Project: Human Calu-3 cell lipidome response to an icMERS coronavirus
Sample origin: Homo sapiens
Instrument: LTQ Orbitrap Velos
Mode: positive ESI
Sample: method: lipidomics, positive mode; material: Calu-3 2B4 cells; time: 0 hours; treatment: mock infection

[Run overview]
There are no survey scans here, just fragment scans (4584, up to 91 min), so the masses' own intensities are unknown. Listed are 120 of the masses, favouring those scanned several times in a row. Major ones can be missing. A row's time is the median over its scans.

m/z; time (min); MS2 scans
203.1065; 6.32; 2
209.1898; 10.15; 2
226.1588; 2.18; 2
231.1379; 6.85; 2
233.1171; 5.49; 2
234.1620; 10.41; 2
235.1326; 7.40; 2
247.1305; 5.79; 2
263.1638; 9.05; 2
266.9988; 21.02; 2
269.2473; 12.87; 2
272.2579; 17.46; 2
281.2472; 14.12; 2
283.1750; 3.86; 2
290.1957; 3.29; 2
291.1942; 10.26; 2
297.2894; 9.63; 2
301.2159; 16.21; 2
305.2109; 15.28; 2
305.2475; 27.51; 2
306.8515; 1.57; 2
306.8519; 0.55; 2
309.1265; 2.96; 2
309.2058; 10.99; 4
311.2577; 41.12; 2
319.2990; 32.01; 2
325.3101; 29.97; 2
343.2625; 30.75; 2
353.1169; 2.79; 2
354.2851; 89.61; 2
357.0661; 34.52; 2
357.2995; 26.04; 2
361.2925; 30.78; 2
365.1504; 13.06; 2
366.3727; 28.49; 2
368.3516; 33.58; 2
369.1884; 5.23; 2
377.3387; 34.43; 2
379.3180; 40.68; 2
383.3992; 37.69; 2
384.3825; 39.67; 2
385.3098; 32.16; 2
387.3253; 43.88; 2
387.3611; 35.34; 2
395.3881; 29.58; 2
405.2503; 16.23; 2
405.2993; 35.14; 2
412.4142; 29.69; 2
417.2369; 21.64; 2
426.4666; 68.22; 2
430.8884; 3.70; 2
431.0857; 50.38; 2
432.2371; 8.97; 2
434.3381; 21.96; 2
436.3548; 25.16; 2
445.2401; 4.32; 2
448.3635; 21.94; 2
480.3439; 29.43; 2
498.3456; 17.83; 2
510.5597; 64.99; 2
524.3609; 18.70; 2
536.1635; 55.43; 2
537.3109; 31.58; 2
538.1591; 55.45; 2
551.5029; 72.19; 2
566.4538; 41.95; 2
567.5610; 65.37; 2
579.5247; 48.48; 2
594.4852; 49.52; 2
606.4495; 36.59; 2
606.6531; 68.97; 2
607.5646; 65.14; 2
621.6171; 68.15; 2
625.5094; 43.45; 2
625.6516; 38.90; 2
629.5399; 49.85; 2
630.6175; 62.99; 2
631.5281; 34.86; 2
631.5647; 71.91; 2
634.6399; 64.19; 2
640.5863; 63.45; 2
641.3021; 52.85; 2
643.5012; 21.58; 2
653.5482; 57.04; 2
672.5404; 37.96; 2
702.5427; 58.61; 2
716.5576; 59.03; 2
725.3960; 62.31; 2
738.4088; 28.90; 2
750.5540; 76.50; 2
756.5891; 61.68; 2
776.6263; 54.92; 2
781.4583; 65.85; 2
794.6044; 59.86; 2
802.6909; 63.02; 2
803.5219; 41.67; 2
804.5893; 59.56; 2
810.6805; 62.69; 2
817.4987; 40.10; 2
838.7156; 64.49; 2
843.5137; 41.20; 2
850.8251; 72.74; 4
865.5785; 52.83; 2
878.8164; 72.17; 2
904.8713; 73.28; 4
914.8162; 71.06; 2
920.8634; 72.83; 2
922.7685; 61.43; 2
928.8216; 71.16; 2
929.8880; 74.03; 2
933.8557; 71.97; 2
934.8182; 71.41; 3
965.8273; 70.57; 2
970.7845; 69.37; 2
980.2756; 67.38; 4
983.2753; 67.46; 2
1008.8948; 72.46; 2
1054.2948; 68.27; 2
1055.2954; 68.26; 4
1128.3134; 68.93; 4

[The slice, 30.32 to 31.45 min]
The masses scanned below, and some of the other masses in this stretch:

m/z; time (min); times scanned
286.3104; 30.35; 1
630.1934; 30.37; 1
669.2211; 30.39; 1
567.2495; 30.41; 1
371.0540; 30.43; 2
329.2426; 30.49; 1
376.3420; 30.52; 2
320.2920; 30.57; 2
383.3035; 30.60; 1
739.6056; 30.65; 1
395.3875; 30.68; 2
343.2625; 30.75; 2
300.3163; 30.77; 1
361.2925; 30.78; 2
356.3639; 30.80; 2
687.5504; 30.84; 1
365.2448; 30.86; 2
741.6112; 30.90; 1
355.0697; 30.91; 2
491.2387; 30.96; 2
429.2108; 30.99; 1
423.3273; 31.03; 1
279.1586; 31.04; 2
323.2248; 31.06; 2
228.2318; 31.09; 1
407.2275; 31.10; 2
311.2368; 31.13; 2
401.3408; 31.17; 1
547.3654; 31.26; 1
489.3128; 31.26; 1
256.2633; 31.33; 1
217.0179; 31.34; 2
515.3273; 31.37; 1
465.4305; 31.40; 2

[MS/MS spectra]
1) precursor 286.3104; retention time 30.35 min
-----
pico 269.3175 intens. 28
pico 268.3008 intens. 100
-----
Tentative composition C18H40NO+.
Peak assignments:
- m/z 268.3008 C18H38N+ (loss of H2O)

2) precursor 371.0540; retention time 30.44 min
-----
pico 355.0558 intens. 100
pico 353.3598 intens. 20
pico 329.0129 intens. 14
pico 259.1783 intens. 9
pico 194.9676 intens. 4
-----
Reads as metal adduct ion. This scan alone may not settle the call.

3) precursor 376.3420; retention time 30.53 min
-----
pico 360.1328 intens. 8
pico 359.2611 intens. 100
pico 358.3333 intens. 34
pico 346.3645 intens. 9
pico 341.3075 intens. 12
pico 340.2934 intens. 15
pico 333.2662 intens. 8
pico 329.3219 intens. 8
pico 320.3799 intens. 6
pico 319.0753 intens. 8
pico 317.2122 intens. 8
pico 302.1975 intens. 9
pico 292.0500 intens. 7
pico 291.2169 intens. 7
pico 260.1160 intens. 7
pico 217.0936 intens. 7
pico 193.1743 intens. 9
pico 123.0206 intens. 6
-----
Tentative composition C21H46NO4+.

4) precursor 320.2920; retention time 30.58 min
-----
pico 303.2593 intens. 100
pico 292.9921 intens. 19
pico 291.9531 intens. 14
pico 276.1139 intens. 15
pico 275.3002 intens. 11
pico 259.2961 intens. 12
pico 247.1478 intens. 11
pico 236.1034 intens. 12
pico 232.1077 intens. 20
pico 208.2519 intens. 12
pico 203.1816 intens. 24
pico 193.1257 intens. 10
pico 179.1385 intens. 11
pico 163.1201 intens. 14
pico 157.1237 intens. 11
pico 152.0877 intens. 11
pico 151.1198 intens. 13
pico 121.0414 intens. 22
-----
Tentative composition C19H39NNaO+. This ion alone may not settle the call.

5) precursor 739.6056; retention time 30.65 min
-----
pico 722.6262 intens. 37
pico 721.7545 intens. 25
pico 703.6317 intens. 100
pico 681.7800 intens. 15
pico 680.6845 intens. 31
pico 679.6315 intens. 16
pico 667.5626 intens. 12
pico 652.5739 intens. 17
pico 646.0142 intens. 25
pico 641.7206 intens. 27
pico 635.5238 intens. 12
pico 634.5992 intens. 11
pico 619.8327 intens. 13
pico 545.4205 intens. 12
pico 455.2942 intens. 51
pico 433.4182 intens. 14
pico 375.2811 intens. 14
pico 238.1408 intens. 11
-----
Tentative composition C42H84NaO8+. This ion alone may not settle the call. Much of the strong signal is not assigned to this ion.

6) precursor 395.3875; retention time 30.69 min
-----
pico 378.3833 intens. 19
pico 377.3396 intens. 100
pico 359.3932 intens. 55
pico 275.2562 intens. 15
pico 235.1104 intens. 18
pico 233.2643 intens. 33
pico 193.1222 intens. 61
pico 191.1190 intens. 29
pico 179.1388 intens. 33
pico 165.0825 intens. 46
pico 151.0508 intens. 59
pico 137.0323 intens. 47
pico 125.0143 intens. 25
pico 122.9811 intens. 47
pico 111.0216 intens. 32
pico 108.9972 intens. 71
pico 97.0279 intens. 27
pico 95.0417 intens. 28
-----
Composition C26H51O2+; not identified further. This scan alone may not settle the call. Much of the strong signal is not assigned to this ion.

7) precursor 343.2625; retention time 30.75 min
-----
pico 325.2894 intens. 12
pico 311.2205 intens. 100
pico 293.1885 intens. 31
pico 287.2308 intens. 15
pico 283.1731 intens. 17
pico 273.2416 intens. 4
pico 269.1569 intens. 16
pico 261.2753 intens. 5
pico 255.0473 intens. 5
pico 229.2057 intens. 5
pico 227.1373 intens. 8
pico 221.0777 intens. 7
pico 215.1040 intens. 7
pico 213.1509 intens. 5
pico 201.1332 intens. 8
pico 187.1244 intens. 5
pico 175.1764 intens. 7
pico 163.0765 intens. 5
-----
Composition C23H35O2+; not identified further. This scan alone may not settle the call. Much of the strong signal is not assigned to this ion.

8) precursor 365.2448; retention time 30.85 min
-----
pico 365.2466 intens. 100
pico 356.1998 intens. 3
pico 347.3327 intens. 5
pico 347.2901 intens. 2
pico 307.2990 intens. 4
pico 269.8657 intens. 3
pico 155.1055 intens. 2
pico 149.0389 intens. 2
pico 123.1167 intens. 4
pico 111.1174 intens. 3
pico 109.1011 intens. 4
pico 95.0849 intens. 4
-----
Tentative composition C23H34NaO2+. This ion alone may not settle the call.

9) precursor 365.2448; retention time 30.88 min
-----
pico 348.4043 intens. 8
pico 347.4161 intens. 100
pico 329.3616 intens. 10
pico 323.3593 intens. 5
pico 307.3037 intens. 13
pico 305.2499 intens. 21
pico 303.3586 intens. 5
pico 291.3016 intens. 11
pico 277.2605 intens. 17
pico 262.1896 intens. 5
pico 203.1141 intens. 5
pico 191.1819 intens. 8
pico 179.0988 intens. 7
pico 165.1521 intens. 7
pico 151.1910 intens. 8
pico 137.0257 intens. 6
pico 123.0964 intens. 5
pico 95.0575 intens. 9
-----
Composition C23H34NaO2+; not identified further. This ion alone may not settle the call.

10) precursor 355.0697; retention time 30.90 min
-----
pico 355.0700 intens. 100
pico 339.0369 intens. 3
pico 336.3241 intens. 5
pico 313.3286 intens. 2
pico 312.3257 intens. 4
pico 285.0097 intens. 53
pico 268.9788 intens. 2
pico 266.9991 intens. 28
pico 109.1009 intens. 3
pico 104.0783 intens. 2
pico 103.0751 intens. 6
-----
Reads as siloxane background ion.

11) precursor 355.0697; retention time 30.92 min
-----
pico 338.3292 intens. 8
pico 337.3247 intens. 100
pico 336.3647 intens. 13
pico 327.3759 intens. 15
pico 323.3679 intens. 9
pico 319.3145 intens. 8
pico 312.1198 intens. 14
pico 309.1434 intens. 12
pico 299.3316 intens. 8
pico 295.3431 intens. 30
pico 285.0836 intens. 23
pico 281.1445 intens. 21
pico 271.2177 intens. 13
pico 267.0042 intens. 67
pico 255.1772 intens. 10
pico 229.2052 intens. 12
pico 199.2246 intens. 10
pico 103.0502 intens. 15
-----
Reads as siloxane background ion. This scan alone may not settle the call.

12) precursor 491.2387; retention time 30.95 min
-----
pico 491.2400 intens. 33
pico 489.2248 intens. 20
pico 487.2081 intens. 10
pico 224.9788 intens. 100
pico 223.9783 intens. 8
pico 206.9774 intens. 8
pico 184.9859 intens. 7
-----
Tentative composition C25H35N2O8+. This scan alone may not settle the call. Much of the strong signal is not assigned to this ion.

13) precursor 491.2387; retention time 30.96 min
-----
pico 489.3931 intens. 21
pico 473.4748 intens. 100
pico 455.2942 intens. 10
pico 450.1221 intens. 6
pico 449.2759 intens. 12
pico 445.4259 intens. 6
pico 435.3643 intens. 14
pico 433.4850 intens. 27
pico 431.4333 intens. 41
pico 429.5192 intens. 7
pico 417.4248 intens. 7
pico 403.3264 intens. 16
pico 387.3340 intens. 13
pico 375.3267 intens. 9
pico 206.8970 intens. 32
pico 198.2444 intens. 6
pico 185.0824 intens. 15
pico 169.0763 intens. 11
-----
Tentative composition C25H35N2O8+. This scan alone may not settle the call. Much of the strong signal is not assigned to this ion.

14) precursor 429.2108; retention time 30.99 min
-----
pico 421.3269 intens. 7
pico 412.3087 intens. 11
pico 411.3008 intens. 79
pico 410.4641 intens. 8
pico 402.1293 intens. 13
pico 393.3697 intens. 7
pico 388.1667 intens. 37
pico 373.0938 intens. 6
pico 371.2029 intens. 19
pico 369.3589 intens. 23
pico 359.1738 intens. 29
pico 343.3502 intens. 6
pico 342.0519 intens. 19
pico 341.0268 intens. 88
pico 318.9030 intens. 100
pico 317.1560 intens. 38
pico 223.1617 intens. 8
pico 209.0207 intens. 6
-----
Tentative composition C20H38NaO4S2+. This ion alone may not settle the call. Much of the strong signal is not assigned to this ion.

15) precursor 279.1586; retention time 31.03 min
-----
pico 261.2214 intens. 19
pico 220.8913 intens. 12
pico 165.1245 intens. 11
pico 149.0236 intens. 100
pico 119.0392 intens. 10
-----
Likely formula C16H22O4 ([M+H]+, ion C16H23O4+).
Possible structures for C16H22O4 [M+H]+ (probability):
- 0.26 Octyl hydrogen phthalate, CCCCCCCCOC(=O)c1ccccc1C(=O)O
- 0.07 Diisobutyl phthalate, CC(C)COC(=O)c1ccccc1C(=O)OCC(C)C
- 0.06 Dibutyl phthalate, CCCCOC(=O)c1ccccc1C(=O)OCCCC
- 0.03 2-Methyl butyl propyl phthalate, CCCOC(=O)c1ccccc1C(=O)OCC(C)CC
- 0.58 not listed
Peak assignments:
- m/z 149.0236 C8H5O3+

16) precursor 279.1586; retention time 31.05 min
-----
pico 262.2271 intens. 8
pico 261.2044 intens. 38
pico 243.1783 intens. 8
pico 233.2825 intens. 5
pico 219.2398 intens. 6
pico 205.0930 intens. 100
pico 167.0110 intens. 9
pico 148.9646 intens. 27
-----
Tentative composition C16H23O4+. This scan alone may not settle the call. Much of the strong signal is not assigned to this ion.

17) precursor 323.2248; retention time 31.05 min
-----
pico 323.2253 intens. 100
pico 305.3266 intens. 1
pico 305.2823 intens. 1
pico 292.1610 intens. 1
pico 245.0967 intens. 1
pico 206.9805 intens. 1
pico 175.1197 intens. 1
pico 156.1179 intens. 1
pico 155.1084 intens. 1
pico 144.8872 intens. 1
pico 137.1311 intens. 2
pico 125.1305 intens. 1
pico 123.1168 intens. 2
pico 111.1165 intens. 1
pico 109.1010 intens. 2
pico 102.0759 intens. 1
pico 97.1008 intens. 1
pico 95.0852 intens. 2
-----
Low-mass fragments fit 123.1168 C9H15+, 111.1165 C8H15+, 109.1010 C8H13+, 97.1008 C7H13+, 95.0852 C7H11+. Tentative formulas, best first: C16H35O4S+, score 0.13. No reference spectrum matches.

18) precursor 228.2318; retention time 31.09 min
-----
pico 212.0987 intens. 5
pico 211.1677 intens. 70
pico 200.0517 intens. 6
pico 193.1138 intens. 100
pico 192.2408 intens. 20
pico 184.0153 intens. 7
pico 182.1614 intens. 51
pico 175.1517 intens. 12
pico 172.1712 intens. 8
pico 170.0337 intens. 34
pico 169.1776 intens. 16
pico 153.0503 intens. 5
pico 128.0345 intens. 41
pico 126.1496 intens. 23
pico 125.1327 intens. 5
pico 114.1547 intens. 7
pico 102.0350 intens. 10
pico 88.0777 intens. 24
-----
Tentative composition C14H30NO+. This scan alone may not settle the call. Much of the strong signal is not assigned to this ion.

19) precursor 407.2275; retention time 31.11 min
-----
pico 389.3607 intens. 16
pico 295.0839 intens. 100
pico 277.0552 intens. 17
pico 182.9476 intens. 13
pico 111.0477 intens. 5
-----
Composition C20H39O4S2+; not identified further. This scan alone may not settle the call. Much of the strong signal is not assigned to this ion.

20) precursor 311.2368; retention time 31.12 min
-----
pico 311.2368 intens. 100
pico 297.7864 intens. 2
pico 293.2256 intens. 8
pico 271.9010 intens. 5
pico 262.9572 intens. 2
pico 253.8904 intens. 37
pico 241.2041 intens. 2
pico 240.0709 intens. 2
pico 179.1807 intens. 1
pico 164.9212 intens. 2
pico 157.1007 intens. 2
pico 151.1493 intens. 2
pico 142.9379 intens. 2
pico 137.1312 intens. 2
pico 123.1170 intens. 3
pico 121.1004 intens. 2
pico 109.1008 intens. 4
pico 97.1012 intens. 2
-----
Neutral losses: H2O to 293.2256. Low-mass fragments fit 123.1170 C9H15+, 109.1008 C8H13+, 97.1012 C7H13+. No formula scored well. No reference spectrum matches.

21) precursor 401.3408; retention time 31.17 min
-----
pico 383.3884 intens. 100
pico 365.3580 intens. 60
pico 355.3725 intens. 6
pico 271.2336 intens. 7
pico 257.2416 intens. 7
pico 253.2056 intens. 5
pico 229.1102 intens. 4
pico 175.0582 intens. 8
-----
Composition C27H45O2+; not identified further. This scan alone may not settle the call. Much of the strong signal is not assigned to this ion.

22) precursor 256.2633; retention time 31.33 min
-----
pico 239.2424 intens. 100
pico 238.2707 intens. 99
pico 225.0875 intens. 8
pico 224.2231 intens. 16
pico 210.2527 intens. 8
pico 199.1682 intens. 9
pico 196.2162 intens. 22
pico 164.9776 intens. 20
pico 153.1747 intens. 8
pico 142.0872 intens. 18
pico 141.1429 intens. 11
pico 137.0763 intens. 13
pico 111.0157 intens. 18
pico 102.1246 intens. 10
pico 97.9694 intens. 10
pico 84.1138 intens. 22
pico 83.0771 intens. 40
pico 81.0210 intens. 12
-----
No formula scored well. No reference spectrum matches.

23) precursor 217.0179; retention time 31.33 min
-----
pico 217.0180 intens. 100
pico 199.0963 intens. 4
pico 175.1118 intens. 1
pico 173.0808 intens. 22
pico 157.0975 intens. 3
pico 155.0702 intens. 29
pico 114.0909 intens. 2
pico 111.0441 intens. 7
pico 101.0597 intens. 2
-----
Low-mass fragments fit 111.0441 C6H7O2+. No formula scored well. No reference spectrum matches.

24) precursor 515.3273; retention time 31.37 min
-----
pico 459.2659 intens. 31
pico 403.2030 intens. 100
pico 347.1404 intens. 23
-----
Likely formula C31H47O4P ([M+H]+, ion C31H48O4P+).
Peak assignments:
- m/z 459.2659 C27H40O4P+ (loss of C4H8)
- m/z 403.2030 C23H32O4P+
- m/z 347.1404 C19H24O4P+

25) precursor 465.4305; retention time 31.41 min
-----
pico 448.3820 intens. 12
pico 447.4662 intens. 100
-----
Composition C30H57O3+; not identified further. This scan alone may not settle the call. Much of the strong signal is not assigned to this ion.

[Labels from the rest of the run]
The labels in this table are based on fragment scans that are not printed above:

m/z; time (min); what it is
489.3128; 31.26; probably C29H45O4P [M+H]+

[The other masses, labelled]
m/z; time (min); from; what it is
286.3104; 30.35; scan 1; tentatively C18H40NO+
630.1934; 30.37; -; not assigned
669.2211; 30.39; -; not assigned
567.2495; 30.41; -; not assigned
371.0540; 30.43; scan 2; probably a metal adduct ion
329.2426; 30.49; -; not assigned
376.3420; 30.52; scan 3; tentatively C21H46NO4+
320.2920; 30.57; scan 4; tentatively C19H39NNaO+
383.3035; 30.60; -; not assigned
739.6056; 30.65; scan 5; tentatively C42H84NaO8+ (the spectrum may be mixed)
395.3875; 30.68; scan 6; probably C26H51O2+ (the spectrum may be mixed)
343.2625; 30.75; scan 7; probably C23H35O2+ (the spectrum may be mixed)
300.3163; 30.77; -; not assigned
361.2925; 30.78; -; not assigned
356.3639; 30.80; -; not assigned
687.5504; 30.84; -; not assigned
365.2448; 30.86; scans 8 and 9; tentatively C23H34NaO2+
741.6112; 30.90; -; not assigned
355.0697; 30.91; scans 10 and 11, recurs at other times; probably a siloxane background ion (perhaps background, or a peak's tail)
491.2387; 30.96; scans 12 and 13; tentatively C25H35N2O8+ (the spectrum may be mixed)
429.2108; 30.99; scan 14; tentatively C20H38NaO4S2+ (the spectrum may be mixed)
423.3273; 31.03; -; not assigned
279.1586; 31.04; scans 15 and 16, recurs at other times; probably C16H22O4 [M+H]+ (perhaps background, or a peak's tail)
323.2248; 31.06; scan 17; not assigned
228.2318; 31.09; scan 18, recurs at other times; tentatively C14H30NO+ (the spectrum may be mixed) (perhaps background, or a peak's tail)
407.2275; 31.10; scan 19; probably C20H39O4S2+ (the spectrum may be mixed)
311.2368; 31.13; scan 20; not assigned
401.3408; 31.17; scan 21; probably C27H45O2+ (the spectrum may be mixed)
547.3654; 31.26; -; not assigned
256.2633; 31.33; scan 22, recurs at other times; not assigned (perhaps background, or a peak's tail)
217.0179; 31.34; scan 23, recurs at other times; not assigned (perhaps background, or a peak's tail)
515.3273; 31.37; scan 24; probably C31H47O4P [M+H]+
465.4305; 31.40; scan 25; probably C30H57O3+ (the spectrum may be mixed)